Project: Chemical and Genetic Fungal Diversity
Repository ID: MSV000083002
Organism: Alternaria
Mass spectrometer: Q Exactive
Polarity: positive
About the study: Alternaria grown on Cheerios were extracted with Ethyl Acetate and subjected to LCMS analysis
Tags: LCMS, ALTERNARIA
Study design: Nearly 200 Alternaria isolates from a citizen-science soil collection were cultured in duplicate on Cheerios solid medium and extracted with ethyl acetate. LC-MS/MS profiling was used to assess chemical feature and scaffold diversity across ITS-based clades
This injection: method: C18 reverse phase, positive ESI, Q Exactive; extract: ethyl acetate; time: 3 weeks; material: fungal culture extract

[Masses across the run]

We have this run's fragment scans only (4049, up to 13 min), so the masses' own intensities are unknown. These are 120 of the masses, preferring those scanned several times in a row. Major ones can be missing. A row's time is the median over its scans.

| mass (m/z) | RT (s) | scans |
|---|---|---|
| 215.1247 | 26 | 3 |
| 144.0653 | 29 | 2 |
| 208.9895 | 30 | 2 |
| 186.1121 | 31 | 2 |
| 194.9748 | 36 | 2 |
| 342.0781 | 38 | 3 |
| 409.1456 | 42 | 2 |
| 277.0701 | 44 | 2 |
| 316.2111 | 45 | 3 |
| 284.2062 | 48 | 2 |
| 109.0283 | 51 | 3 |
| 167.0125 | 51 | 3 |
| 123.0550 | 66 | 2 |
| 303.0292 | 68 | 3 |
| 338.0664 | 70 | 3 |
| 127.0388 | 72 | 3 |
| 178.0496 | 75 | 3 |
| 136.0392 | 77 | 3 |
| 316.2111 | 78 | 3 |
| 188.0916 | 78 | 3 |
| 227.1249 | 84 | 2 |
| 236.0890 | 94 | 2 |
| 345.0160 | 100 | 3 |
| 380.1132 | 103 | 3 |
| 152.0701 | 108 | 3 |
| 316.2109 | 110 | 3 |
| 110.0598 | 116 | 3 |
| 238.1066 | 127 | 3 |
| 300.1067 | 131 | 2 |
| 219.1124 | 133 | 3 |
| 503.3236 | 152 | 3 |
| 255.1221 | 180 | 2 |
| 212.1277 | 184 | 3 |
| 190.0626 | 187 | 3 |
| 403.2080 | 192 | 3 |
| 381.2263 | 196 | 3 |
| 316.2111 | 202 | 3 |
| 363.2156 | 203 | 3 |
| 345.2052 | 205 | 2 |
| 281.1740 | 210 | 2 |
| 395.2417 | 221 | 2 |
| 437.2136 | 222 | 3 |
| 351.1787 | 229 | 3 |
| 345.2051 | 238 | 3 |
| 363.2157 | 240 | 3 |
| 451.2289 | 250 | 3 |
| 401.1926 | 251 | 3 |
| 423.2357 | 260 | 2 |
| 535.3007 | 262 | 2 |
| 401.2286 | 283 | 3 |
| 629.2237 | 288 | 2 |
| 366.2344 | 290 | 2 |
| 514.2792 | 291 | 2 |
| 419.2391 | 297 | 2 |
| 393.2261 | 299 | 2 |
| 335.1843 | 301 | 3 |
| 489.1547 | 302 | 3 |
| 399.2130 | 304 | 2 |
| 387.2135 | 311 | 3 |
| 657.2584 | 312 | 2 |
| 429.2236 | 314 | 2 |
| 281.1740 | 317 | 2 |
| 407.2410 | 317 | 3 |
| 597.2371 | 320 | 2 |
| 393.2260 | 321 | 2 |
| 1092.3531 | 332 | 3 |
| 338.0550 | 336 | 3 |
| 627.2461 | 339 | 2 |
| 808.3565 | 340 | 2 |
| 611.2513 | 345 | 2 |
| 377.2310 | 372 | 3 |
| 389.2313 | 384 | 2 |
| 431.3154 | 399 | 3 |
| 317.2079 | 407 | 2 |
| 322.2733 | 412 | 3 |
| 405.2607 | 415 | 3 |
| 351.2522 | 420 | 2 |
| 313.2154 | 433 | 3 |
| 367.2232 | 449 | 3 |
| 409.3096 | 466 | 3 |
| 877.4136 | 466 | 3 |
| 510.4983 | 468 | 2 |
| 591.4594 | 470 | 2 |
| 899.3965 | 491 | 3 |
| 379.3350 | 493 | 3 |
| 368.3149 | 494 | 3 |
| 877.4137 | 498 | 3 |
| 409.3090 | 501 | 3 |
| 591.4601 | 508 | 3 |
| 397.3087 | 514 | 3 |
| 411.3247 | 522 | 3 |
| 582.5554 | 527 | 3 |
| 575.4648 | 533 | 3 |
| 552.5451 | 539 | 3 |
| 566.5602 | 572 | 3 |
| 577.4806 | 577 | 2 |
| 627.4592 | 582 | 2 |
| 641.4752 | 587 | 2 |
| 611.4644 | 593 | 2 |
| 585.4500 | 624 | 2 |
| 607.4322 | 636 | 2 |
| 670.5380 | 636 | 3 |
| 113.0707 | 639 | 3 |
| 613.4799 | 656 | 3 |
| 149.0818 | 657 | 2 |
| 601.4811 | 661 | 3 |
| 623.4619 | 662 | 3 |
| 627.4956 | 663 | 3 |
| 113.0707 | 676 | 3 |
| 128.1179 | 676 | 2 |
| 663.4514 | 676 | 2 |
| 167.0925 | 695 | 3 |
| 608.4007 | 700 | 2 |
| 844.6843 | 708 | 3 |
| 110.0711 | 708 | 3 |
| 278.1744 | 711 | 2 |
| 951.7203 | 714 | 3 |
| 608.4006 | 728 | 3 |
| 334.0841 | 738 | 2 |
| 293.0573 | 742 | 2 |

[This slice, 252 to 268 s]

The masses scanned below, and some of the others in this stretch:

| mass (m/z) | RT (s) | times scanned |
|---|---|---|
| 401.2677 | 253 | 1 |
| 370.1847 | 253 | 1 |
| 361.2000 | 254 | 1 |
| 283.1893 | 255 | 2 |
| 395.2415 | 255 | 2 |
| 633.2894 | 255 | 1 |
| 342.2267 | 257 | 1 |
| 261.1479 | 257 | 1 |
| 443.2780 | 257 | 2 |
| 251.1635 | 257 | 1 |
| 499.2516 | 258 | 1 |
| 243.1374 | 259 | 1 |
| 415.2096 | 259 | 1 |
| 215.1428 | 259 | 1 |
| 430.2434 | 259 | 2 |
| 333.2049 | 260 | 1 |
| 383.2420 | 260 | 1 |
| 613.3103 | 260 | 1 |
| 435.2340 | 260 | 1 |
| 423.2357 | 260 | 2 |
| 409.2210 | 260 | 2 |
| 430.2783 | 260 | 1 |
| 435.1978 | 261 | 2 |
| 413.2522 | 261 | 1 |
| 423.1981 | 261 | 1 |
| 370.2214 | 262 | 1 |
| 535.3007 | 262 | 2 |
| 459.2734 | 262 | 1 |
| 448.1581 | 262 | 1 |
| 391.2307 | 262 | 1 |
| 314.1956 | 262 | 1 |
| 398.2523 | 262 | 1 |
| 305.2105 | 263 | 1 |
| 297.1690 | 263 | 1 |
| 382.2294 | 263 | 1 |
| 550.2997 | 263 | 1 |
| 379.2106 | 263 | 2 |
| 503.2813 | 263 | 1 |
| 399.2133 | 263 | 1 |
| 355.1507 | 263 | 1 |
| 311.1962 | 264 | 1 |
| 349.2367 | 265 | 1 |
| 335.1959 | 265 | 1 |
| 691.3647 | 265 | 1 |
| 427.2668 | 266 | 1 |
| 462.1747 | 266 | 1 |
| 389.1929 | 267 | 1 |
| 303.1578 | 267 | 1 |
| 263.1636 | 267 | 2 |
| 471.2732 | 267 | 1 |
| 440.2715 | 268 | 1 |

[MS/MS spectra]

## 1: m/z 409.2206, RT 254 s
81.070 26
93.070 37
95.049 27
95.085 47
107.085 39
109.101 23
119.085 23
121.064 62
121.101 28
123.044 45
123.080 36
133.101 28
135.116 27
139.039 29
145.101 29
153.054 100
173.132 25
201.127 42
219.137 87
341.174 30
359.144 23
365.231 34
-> C22H33O7+; most likely C22H32O7 as [M+H]+. No structure assigned.
Fragment ions:
- 81.070: C6H9+
- 93.070: C7H9+
- 95.049: C6H7O+
- 95.085: C7H11+
- 107.085: C8H11+
- 109.101: C8H13+
- 119.085: C9H11+
- 121.064: C8H9O+
- 123.044: C7H7O2+
- 123.080: C8H11O+
- 133.101: C10H13+
- 135.116: C10H15+
- 139.039: C7H7O3+
- 145.101: C11H13+
- 153.054: C8H9O3+
- 173.132: C13H17+
- 201.127: C14H17O+
- 219.137: C14H19O2+
- 341.174: C21H25O4+
- 365.231: C21H33O5+ (CO2 lost)

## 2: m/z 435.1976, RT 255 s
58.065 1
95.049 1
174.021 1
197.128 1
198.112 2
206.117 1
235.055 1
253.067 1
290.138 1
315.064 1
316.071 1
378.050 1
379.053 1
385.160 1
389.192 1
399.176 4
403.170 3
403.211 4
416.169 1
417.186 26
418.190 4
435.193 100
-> Precursor loses H2O to 417.186, 2 H2O to 399.176. Ranked ion formulas (unconfirmed): C18H31N2O10+ 0.37.

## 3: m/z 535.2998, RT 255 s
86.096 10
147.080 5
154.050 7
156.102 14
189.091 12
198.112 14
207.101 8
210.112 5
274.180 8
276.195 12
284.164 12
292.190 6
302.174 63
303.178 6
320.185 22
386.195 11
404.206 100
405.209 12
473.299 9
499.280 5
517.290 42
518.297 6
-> Level 4: C28H42N2O8 | [M+H]+.
Fragment ions:
- 86.096: C5H12N+
- 147.080: C10H11O+
- 154.050: C7H8NO3+
- 156.102: C8H14NO2+
- 189.091: C12H13O2+
- 198.112: C10H16NO3+
- 207.101: C12H15O3+
- 210.112: C11H16NO3+
- 274.180: C17H24NO2+
- 276.195: C17H26NO2+
- 284.164: C18H22NO2+
- 292.190: C17H26NO3+
- 302.174: C18H24NO3+
- 320.185: C18H26NO4+
- 386.195: C22H28NO5+
- 404.206: C22H30NO6+
- 473.299: C27H41N2O5+ (CH2O3 lost)
- 499.280: C28H39N2O6+ (2 H2O lost)
- 517.290: C28H41N2O7+ (H2O lost)

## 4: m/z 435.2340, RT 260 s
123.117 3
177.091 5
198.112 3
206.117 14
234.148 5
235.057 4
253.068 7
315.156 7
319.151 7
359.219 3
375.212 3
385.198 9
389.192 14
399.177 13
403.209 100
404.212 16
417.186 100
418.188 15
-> Precursor loses CH4O to 403.209, C2H6O to 389.192.

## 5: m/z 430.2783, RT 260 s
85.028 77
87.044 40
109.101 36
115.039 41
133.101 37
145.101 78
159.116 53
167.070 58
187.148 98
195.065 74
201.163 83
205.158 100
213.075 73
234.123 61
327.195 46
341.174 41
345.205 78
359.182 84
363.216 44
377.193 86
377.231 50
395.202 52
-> Ion formula probably C22H40NO7+. This scan alone may not settle the call.
Fragment ions:
- 85.028: C4H5O2+
- 87.044: C4H7O2+
- 109.101: C8H13+
- 115.039: C5H7O3+
- 133.101: C10H13+
- 145.101: C11H13+
- 159.116: C12H15+
- 167.070: C9H11O3+
- 187.148: C14H19+
- 195.065: C10H11O4+
- 201.163: C15H21+
- 205.158: C14H21O+
- 213.075: C10H13O5+
- 327.195: C21H27O3+
- 345.205: C21H29O4+
- 363.216: C21H31O5+
- 377.231: C22H33O5+ (2 H2O + NH3 lost)

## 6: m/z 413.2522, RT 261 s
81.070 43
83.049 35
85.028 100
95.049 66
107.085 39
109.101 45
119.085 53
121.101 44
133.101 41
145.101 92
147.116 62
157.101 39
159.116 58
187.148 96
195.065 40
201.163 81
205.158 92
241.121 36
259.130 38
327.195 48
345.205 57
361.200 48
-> C22H37O7+; most likely C22H36O7 as [M+H]+. No structure assigned.
Fragment ions:
- 81.070: C6H9+
- 83.049: C5H7O+
- 85.028: C4H5O2+
- 95.049: C6H7O+
- 107.085: C8H11+
- 109.101: C8H13+
- 119.085: C9H11+
- 133.101: C10H13+
- 145.101: C11H13+
- 147.116: C11H15+
- 157.101: C12H13+
- 159.116: C12H15+
- 187.148: C14H19+
- 195.065: C10H11O4+
- 201.163: C15H21+
- 205.158: C14H21O+
- 327.195: C21H27O3+
- 345.205: C21H29O4+
- 361.200: C21H29O5+

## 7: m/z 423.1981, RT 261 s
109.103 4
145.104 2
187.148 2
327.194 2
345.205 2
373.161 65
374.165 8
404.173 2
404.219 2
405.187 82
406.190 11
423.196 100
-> C20H32NaO8+; most likely C20H32O8 as [M+Na]+. No structure assigned. This scan alone may not settle the call.
Fragment ions:
- 405.187: C20H30NaO7+ (H2O lost)
- 423.196: precursor

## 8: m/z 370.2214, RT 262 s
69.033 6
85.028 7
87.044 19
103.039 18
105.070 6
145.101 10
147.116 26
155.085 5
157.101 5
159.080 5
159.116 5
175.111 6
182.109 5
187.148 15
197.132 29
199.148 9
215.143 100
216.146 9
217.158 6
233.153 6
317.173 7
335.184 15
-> Ion formula probably C19H32NO6+.
Fragment ions:
- 69.033: C4H5O+
- 85.028: C4H5O2+
- 87.044: C4H7O2+
- 103.039: C4H7O3+
- 105.070: C8H9+
- 145.101: C11H13+
- 147.116: C11H15+
- 155.085: C12H11+
- 157.101: C12H13+
- 159.080: C11H11O+
- 159.116: C12H15+
- 175.111: C12H15O+
- 187.148: C14H19+
- 197.132: C15H17+
- 199.148: C15H19+
- 217.158: C15H21O+
- 233.153: C15H21O2+
- 317.173: C19H25O4+ (2 H2O + NH3 lost)
- 335.184: C19H27O5+ (H2O + NH3 lost)

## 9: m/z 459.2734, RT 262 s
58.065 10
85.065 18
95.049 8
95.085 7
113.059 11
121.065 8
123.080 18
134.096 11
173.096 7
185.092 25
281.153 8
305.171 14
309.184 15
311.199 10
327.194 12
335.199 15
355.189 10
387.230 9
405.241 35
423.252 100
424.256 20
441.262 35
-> Precursor loses H2O to 441.262, 2 H2O to 423.252, 3 H2O to 405.241. Low-mass fragments fit 134.096 C9H12N+, 123.080 C8H11O+, 121.065 C8H9O+, 113.059 C6H9O2+, 95.085 C7H11+, 95.049 C6H7O+, 85.065 C5H9O+, 58.065 C3H8N+.

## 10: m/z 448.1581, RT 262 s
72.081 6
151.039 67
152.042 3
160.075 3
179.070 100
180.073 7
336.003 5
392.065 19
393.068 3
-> Ion formula probably C22H26NO9+. Class: Depsides and depsidones.
Fragment ions:
- 72.081: C4H10N+
- 151.039: C8H7O3+
- 179.070: C10H11O3+

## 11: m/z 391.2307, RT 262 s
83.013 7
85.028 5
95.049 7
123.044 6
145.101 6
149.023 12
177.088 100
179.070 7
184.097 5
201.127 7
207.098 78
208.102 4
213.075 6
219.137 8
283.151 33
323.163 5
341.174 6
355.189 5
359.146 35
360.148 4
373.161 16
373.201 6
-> [M+H]+ of C15H30N6O6; probably Hexa(methoxymethyl)melamine, COCN(COC)c1nc(N(COC)COC)nc(N(COC)COC)n1 or a near isomer. Class: Organonitrogen compounds.
Fragment ions:
- 83.013: C4H3O2+
- 85.028: C4H5O2+
- 95.049: C6H7O+
- 123.044: C7H7O2+
- 145.101: C11H13+
- 149.023: C8H5O3+
- 177.088: C7H9N6+
- 179.070: C10H11O3+
- 184.097: C9H14NO3+
- 207.098: C8H11N6O+
- 213.075: C10H13O5+
Candidates for C15H30N6O6 [M+H]+, with the chance of each:
- Hexa(methoxymethyl)melamine, COCN(COC)c1nc(N(COC)COC)nc(N(COC)COC)n1 (42%)
- not listed (58%)

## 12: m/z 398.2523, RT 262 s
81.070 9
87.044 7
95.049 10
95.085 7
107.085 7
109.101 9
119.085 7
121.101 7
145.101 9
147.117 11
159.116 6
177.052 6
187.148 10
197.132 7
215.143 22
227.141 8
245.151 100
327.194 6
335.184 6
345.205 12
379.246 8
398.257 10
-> C21H36NO6+; most likely C21H32O6 as [M+NH4]+. No structure assigned. Much of the strong signal is not assigned to this ion.

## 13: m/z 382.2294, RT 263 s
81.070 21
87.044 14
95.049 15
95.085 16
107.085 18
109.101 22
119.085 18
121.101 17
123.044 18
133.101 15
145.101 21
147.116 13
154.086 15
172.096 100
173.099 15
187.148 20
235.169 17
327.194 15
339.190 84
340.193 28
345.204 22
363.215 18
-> The ion is C21H33O6+. The selected precursor is its M+1 isotope peak.

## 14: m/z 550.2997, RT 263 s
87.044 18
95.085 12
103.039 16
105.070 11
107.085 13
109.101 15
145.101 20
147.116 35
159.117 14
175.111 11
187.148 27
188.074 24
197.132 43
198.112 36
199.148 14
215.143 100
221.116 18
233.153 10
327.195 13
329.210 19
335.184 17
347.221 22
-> Ion formula probably C29H44NO9+. This scan alone may not settle the call.
Fragment ions:
- 87.044: C4H7O2+
- 95.085: C7H11+
- 103.039: C4H7O3+
- 105.070: C8H9+
- 107.085: C8H11+
- 109.101: C8H13+
- 145.101: C11H13+
- 147.116: C11H15+
- 159.117: C12H15+
- 175.111: C12H15O+
- 187.148: C14H19+
- 197.132: C15H17+
- 198.112: C10H16NO3+
- 199.148: C15H19+
- 215.143: C15H19O+
- 221.116: C13H17O3+
- 233.153: C15H21O2+
- 327.195: C21H27O3+
- 329.210: C21H29O3+
- 335.184: C19H27O5+
- 347.221: C21H31O4+

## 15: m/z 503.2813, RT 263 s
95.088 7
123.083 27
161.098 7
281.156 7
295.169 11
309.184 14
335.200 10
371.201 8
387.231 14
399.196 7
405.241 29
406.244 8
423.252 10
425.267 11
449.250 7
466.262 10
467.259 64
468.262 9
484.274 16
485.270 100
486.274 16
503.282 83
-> Precursor loses H2O to 485.270. Ranked ion formulas (unconfirmed): C29H43O5S+ 0.29.

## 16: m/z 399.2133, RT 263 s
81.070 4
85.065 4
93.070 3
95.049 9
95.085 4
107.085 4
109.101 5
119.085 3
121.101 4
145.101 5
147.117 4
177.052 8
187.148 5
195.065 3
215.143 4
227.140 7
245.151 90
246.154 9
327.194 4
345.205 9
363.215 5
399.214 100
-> C22H32NaO5+; most likely C22H32O5 as [M+Na]+. No structure assigned.
Fragment ions:
- 81.070: C6H9+
- 85.065: C5H9O+
- 95.049: C6H7O+
- 95.085: C7H11+
- 109.101: C8H13+
- 145.101: C11H13+
- 147.117: C11H15+
- 177.052: C8H10NaO3+
- 187.148: C14H19+
- 215.143: C15H19O+
- 227.140: C14H20NaO+
- 245.151: C14H22NaO2+
- 327.194: C21H27O3+
- 345.205: C21H29O4+ (CH3NaO lost)
- 363.215: C21H31O5+ (CHNa lost)
- 399.214: precursor

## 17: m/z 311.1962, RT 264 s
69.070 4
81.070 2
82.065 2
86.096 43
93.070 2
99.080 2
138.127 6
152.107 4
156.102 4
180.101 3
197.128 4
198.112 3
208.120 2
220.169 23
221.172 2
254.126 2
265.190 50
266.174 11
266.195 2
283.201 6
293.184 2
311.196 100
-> Ion formula probably C16H27N2O4+. This scan alone may not settle the call.
Fragment ions:
- 69.070: C5H9+
- 81.070: C6H9+
- 86.096: C5H12N+
- 138.127: C9H16N+
- 152.107: C9H14NO+
- 156.102: C8H14NO2+
- 180.101: C10H14NO2+
- 197.128: C10H17N2O2+
- 198.112: C10H16NO3+
- 220.169: C14H22NO+ (C2H5NO3 lost)
- 265.190: C15H25N2O2+ (CH2O2 lost)
- 266.174: C15H24NO3+ (CH3NO lost)
- 283.201: C15H27N2O3+ (CO lost)
- 311.196: precursor

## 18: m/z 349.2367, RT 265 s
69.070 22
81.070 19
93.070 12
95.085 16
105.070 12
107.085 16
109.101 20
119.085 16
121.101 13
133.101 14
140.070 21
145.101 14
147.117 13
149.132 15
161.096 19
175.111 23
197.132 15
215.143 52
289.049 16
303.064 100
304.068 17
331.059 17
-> The ion is C21H33O4+.
Fragment ions:
- 69.070: C5H9+
- 81.070: C6H9+
- 93.070: C7H9+
- 95.085: C7H11+
- 105.070: C8H9+
- 107.085: C8H11+
- 109.101: C8H13+
- 119.085: C9H11+
- 133.101: C10H13+
- 145.101: C11H13+
- 147.117: C11H15+
- 149.132: C11H17+
- 161.096: C11H13O+
- 175.111: C12H15O+
- 215.143: C15H19O+
Candidates, with the chance of each:
- Alfadolone, CC12CC(=O)C3C(CCC4CC(O)CCC43C)C1CCC2C(=O)CO as [M+H]+ (35%)
- CC(=O)C1(O)CCC2C3CCC4CC(O)CCC4(C)C3C(=O)CC21C as [M+H]+ (12%)
- ACTG-toxin A, CC(C)=CCCC(C)C1=CCC(C)(O)C1CC1=C(O)C(O)CCC1=O as [M+H]+ (9%)
- Cortolone, CC12CCC(O)CC1CCC1C2C(=O)CC2(C)C1CCC2(O)C(O)CO as [M+H-H2O]+ (5%)
- not listed (39%)

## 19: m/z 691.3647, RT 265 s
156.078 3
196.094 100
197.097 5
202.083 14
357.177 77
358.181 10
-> Ion formula probably C36H52N4NaO8+. Class: Carboxylic acids and derivatives.
Fragment ions:
- 196.094: C8H15NNaO3+
- 202.083: C10H13NNaO2+
- 357.177: C18H26N2NaO4+

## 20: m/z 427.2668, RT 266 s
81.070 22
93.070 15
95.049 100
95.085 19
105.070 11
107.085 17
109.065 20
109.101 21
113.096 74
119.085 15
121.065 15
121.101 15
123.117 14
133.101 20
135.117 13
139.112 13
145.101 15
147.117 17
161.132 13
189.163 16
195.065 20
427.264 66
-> Low-mass fragments fit 161.132 C12H17+, 147.117 C11H15+, 145.101 C11H13+, 139.112 C9H15O+, 135.117 C10H15+, 133.101 C10H13+, 123.117 C9H15+, 121.065 C8H9O+, 119.085 C9H11+, 113.096 C7H13O+, 109.101 C8H13+, 109.065 C7H9O+, 107.085 C8H11+, 105.070 C8H9+, 95.085 C7H11+, 95.049 C6H7O+, 93.070 C7H9+, 81.070 C6H9+. Ranked ion formulas (unconfirmed): C23H39O7+ 0.36.

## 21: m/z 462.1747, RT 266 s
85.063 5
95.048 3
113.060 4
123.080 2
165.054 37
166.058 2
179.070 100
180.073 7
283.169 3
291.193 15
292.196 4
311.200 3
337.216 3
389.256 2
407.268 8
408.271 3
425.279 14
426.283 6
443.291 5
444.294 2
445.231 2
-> The ion is C23H28NO9+.
Fragment ions:
- 165.054: C9H9O3+
- 179.070: C10H11O3+

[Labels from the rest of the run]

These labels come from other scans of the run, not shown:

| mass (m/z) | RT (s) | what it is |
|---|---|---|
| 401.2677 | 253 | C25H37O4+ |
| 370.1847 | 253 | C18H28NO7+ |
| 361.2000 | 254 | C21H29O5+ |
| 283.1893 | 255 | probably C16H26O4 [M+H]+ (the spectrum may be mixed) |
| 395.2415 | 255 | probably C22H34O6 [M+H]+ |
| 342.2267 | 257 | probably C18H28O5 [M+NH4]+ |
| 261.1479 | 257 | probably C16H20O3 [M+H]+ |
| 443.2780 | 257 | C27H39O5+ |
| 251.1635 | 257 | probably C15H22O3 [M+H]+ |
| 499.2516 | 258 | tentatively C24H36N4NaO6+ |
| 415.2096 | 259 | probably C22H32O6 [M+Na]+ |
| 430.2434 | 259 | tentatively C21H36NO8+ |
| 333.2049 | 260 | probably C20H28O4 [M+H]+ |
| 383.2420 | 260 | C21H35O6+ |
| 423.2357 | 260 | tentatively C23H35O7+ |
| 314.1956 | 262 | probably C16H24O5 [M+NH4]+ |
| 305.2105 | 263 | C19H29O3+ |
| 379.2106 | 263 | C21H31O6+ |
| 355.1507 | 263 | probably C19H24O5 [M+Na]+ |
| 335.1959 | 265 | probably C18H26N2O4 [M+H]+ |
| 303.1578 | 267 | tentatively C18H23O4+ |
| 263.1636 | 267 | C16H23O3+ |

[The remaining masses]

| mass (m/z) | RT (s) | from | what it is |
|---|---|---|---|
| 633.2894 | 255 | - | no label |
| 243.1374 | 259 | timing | probably [M+H-H2O]+ of the molecule that gives 261.1479 (C16H20O3) |
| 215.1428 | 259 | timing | probably [M+H-2H2O]+ of the molecule that gives 251.1635 (C15H22O3) |
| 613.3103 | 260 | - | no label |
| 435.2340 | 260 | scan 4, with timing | probably [M+Na]+ of the molecule that gives 413.2522 (C22H36O7) |
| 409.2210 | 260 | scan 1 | probably C22H32O7 [M+H]+ |
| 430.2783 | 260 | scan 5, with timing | probably [M+NH4]+ of the molecule that gives 413.2522 (C22H36O7) |
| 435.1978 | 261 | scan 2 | no label |
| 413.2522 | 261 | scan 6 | probably C22H36O7 [M+H]+ |
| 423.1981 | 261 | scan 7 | probably C20H32O8 [M+Na]+ |
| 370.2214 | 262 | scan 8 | tentatively C19H32NO6+ |
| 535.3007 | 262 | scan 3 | probably C28H42N2O8 [M+H]+ |
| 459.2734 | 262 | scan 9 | no label |
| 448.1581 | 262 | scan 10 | tentatively C22H26NO9+ |
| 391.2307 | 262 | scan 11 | likely Hexa(methoxymethyl)melamine or an isomer, C15H30N6O6 [M+H]+, usually a lab contaminant |
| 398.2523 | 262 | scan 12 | probably C21H32O6 [M+NH4]+ (the spectrum may be mixed) |
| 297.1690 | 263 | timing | probably [M+H]+ of the molecule that gives 314.1956 (C16H24O5) |
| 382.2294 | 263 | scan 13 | perhaps an isotope peak of C21H33O6+ |
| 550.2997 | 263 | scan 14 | tentatively C29H44NO9+ |
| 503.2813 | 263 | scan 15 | no label |
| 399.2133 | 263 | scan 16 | probably C22H32O5 [M+Na]+ |
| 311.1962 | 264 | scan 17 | tentatively C16H27N2O4+ |
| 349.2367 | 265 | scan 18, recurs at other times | C21H33O4+ (perhaps background, or a peak's tail) |
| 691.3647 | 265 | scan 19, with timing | probably [2M+Na]+ of the molecule that gives 335.1959 (C18H26N2O4) |
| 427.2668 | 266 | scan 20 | no label |
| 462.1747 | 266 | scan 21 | C23H28NO9+ |
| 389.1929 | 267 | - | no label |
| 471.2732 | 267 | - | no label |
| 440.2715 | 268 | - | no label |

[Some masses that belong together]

- At 257 s, 2 masses probably come from one molecule, C16H20O3: 261.1479 [M+H]+ and 243.1374 [M+H-H2O]+.
- At 257 s, 2 masses probably come from one molecule, C15H22O3: 251.1635 [M+H]+ and 215.1428 [M+H-2H2O]+.
- At 261 s, 3 masses probably come from one molecule, C22H36O7: 413.2522 [M+H]+, 435.2340 [M+Na]+ and 430.2783 [M+NH4]+.
- At 262 s, 2 masses probably come from one molecule, C16H24O5: 314.1956 [M+NH4]+ and 297.1690 [M+H]+.
- At 265 s, 2 masses probably come from one molecule, C18H26N2O4: 335.1959 [M+H]+ and 691.3647 [2M+Na]+.